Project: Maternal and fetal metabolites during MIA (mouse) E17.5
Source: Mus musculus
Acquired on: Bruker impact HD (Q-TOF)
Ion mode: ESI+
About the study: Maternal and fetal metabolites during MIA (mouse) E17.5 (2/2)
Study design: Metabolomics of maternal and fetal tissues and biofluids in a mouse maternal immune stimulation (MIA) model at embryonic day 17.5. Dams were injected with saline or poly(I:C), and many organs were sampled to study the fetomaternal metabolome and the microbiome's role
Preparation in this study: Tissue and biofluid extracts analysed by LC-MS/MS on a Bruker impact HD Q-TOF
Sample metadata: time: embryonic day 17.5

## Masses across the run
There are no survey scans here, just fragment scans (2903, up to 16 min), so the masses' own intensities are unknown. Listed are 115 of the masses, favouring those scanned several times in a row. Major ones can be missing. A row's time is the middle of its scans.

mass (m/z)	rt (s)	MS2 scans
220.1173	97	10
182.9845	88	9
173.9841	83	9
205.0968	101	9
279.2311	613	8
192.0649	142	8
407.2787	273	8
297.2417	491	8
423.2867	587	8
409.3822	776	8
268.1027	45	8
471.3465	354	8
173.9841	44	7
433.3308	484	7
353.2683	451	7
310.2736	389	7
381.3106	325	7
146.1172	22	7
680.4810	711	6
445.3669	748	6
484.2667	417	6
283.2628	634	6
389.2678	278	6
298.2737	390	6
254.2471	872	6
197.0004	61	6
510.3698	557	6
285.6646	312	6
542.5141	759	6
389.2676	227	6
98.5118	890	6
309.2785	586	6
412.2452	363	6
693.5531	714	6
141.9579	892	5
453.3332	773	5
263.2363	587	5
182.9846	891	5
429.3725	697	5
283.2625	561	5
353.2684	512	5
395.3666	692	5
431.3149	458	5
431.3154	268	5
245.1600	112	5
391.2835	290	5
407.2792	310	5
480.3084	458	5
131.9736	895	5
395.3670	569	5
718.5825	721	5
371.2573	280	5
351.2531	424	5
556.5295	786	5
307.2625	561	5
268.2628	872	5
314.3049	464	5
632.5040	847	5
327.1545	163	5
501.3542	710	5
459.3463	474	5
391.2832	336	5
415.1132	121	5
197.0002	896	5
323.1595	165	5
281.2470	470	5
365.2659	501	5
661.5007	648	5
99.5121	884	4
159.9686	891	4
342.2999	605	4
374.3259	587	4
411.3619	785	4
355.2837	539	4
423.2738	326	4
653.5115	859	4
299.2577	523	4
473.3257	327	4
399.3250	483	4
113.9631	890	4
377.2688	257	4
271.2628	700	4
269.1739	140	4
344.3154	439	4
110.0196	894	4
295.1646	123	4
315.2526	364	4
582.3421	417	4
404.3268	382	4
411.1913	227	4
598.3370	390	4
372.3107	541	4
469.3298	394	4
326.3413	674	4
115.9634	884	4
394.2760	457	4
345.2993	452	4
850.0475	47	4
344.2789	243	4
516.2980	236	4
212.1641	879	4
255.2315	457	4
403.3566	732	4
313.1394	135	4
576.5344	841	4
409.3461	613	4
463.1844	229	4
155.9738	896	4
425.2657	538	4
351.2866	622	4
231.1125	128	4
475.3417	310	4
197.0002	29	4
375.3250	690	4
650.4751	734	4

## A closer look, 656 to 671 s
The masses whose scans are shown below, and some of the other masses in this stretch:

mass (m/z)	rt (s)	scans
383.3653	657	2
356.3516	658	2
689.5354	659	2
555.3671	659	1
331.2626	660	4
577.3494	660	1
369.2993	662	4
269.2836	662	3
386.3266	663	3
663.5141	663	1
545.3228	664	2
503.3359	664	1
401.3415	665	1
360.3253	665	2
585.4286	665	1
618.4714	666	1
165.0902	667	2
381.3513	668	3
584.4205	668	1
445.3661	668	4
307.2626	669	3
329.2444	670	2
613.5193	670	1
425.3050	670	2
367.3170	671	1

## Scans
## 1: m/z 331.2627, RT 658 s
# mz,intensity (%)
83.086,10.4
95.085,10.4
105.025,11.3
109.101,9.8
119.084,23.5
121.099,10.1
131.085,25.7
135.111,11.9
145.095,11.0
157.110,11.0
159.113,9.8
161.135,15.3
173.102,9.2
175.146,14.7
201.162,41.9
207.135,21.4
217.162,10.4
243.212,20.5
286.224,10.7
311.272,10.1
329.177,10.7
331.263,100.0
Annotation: The ion is C22H35O2+.

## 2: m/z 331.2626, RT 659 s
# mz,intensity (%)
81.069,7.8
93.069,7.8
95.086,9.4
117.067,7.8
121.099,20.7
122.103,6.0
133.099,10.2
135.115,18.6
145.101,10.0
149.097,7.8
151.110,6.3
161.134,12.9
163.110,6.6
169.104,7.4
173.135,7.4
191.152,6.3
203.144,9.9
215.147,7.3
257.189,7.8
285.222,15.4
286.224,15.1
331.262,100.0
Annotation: The ion is C22H35O2+.

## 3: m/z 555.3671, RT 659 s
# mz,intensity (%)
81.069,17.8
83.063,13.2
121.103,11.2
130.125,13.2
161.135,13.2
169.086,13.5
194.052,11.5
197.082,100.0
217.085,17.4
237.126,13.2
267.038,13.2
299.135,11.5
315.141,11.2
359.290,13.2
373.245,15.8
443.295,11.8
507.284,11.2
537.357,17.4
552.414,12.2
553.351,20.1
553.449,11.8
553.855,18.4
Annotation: Ion formula probably C34H51O6+.

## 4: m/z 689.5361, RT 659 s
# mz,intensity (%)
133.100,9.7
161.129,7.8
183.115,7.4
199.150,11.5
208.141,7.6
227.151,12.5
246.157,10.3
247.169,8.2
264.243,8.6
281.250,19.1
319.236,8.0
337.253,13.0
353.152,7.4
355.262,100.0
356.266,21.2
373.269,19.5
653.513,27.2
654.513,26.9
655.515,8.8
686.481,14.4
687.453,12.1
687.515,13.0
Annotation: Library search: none. Formula: undetermined. Losses from the precursor: 2 H2O to 653.513.

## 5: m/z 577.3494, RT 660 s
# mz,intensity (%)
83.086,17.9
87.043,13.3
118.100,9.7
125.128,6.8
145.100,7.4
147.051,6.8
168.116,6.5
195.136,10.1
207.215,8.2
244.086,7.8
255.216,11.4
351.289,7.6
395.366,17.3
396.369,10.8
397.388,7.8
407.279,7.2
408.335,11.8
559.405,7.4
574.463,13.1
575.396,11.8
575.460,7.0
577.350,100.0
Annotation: Ion formula probably C34H50NaO6+. Another ion of the same compound would help confirm this.

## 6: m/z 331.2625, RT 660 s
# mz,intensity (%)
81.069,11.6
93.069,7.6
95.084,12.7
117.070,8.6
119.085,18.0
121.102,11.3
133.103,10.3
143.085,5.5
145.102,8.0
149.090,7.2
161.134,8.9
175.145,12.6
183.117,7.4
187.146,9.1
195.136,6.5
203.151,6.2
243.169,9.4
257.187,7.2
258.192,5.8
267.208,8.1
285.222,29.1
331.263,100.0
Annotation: The ion is C22H35O2+.

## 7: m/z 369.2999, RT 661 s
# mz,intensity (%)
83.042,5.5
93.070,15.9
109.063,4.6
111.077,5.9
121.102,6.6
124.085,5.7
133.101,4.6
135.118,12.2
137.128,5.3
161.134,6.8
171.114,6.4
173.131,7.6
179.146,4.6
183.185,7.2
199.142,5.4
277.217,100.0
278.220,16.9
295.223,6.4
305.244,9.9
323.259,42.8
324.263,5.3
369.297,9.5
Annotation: Ion formula probably C22H41O4+. Another ion of the same compound would help confirm this. Much of the strong signal is not assigned to this ion.

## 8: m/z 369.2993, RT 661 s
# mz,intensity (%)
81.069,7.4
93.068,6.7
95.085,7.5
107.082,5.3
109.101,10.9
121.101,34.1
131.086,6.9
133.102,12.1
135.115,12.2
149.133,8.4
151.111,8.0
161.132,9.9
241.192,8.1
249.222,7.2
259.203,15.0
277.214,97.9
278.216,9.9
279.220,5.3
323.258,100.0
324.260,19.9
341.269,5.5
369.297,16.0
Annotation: [M+H]+ of C22H40O4; a weak lead is diethyl (Z)-octadec-9-enedioate, CCOC(=O)CCCCCCCC=CCCCCCCCC(=O)OCC or something close to it. Confidence 0.50. Likely class: Fatty Acyls.
Fragment ions: 369.297 = precursor | 323.258 = C20H35O3+ (C2H6O lost) | 161.132 = C12H17+ | 151.111 = C10H15O+ | 133.102 = C10H13+ | 131.086 = C10H11+ | 121.101 = C9H13+ | 109.101 = C8H13+ | 95.085 = C7H11+ | 81.069 = C6H9+

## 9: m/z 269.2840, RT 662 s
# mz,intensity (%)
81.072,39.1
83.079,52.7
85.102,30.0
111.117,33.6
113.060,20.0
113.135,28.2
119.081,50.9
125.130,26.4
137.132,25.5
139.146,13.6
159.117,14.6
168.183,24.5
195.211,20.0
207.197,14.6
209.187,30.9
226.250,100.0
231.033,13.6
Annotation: The ion is C18H37O+. This scan alone may not settle the call. Much of the strong signal is not assigned to this ion.

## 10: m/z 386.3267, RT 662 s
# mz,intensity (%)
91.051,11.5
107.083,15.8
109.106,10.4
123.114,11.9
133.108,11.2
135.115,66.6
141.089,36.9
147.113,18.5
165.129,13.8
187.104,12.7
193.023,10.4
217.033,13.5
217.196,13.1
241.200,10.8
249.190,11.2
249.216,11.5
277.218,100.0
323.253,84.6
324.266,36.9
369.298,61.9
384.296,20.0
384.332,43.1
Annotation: Comes out with scan 8, and together they fit one molecule, C22H40O4, as [M+H]+ there and [M+NH4]+ here. So this ion is probably C22H44NO4+.

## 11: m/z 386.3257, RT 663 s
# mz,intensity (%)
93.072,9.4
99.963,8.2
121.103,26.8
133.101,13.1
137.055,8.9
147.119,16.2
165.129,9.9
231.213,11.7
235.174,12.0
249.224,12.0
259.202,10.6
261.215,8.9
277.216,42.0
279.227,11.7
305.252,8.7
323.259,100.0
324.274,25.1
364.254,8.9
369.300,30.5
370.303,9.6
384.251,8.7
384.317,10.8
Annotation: Appears at about the same time as scan 8, and the two masses fit one molecule, C22H40O4, as [M+H]+ there and [M+NH4]+ here. The ion is then C22H44NO4+.

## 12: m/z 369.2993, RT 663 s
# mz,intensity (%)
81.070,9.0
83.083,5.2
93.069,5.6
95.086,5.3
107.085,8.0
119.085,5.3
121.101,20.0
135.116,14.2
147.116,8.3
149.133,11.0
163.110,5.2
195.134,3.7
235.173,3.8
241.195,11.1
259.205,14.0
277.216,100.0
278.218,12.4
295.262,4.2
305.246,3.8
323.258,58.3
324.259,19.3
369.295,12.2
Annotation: Ion C22H41O4+, likely [M+H]+ of C22H40O4; structure open. Much of the strong signal is not assigned to this ion.

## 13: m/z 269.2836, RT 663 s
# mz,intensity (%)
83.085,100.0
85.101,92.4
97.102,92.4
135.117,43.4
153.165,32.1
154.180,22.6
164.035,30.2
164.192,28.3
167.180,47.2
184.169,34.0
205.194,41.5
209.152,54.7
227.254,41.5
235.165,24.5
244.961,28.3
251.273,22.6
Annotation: Ion C18H37O+, likely [M+H]+ of C18H36O; structure open.

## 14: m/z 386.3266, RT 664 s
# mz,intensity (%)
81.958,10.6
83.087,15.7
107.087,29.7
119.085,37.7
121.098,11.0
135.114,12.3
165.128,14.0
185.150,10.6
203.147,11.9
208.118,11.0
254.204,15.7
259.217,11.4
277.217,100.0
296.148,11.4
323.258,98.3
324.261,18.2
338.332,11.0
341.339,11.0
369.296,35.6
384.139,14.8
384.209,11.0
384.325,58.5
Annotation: Appears at about the same time as scan 8, and together they fit one molecule, C22H40O4, as [M+H]+ there and [M+NH4]+ here. The ion is then C22H44NO4+.

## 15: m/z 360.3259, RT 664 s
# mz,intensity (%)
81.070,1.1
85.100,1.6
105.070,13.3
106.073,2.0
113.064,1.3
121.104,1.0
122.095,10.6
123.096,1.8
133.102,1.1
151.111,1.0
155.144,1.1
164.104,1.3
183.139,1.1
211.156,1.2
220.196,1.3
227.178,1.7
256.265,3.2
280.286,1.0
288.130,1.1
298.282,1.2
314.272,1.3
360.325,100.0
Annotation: The ion is C24H42NO+.

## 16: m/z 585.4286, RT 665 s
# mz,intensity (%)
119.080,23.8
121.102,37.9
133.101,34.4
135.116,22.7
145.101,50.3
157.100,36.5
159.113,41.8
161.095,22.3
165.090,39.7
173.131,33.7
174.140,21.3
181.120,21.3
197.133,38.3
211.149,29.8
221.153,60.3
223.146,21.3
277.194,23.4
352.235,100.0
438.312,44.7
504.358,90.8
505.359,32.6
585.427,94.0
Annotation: Ion formula probably C40H57O3+.

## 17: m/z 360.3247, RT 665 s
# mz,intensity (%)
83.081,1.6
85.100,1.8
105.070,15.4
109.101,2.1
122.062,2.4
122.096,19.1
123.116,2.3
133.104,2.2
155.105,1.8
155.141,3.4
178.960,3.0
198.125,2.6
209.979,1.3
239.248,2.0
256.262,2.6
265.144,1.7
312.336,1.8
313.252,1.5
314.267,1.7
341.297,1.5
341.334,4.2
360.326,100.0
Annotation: [M+H]+ of C24H41NO; probably C16 0 N-Acyl 2-phenylethylamine, CCCCCCCCCCCCCCCC(=O)NCCc1ccccc1 or a near isomer. Confidence 0.75.
Fragment ions: 360.326 = precursor | 256.262 = C16H34NO+ (C8H8 lost) | 123.116 = C9H15+ | 122.096 = C8H12N+ | 109.101 = C8H13+ | 105.070 = C8H9+ | 85.100 = C6H13+
Chance of each structure for C24H41NO [M+H]+: C16 0 N-Acyl 2-phenylethylamine, CCCCCCCCCCCCCCCC(=O)NCCc1ccccc1 43% | N-[(4-methylphenyl)methyl]hexadecanamide, CCCCCCCCCCCCCCCC(=O)NCc1ccc(C)cc1 3% | none of these 54%

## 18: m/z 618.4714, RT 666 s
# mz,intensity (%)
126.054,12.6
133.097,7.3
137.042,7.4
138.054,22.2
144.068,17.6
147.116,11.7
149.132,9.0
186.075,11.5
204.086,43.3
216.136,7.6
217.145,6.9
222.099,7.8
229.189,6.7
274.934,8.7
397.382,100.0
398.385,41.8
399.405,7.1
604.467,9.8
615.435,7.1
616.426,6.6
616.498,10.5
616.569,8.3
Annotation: Ion formula probably C37H64NO6+. Confidence 0.86.
Fragment ions: 397.382 = C29H49+ | 204.086 = C8H14NO5+ | 186.075 = C8H12NO4+ | 149.132 = C11H17+ | 147.116 = C11H15+ | 138.054 = C7H8NO2+ | 126.054 = C6H8NO2+

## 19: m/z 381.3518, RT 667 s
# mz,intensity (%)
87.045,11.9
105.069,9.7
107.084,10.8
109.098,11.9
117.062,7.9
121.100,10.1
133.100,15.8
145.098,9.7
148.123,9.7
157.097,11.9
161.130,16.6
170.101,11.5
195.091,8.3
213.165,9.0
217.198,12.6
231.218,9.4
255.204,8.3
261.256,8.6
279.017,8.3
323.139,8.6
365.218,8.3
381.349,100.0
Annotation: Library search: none. Formula: undetermined. Low-mass fragments fit 157.097 C7H13N2O2+, 133.100 C10H13+, 105.069 C8H9+.

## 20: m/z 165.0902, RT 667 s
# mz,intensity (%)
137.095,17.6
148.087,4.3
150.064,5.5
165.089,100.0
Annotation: The ion is C10H13O2+. May be an in-source fragment. Confidence 0.95.
Fragment ions: 165.089 = precursor | 148.087 = C10H12O+• | 137.095 = C9H13O+ (CO lost)

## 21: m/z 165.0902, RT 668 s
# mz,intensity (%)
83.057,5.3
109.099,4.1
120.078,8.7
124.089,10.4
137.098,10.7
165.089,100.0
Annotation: Ion formula probably C10H13O2+. May be an in-source fragment.

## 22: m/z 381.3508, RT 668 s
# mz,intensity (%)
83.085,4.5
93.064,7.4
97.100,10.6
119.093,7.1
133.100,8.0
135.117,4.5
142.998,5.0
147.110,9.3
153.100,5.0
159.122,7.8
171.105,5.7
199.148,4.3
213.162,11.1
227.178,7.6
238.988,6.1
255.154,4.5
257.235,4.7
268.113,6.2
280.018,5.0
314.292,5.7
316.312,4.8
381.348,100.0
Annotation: Ion formula probably C28H45+.

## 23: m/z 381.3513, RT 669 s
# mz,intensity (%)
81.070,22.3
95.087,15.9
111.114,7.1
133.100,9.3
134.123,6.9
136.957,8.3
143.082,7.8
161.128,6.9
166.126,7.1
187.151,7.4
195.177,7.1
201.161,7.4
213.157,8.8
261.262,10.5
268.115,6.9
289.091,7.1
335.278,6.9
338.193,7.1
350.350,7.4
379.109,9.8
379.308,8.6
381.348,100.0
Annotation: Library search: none. Formula: undetermined. Low-mass fragments fit 161.128 C7H17N2O2+, 133.100 C10H13+, 81.070 C6H9+.

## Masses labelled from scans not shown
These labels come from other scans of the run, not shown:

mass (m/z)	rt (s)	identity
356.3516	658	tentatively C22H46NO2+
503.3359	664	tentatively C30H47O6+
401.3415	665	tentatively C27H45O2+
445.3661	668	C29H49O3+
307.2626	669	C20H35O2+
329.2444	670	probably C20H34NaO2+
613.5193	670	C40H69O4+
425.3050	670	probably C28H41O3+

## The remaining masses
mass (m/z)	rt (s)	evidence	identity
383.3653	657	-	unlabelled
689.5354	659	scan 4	unlabelled
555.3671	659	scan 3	tentatively C34H51O6+
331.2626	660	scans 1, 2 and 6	probably C22H35O2+
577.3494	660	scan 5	tentatively C34H50NaO6+
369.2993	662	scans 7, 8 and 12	tentatively diethyl (Z)-octadec-9-enedioate or an isomer, C22H40O4 [M+H]+
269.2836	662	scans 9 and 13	probably C18H36O [M+H]+
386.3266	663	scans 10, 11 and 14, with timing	probably [M+NH4]+ of the molecule that gives 369.2993 (tentatively diethyl (Z)-octadec-9-enedioate or an isomer)
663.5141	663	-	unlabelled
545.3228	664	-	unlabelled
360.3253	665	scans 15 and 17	likely C16 0 N-Acyl 2-phenylethylamine or an isomer, C24H41NO [M+H]+
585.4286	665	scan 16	tentatively C40H57O3+
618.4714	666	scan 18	tentatively C37H64NO6+
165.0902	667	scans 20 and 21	probably C10H13O2+
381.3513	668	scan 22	tentatively C28H45+
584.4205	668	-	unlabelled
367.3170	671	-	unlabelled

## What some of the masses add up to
- At 662 s, 2 masses probably come from one molecule, tentatively diethyl (Z)-octadec-9-enedioate or an isomer (C22H40O4): 369.2993 [M+H]+ and 386.3266 [M+NH4]+.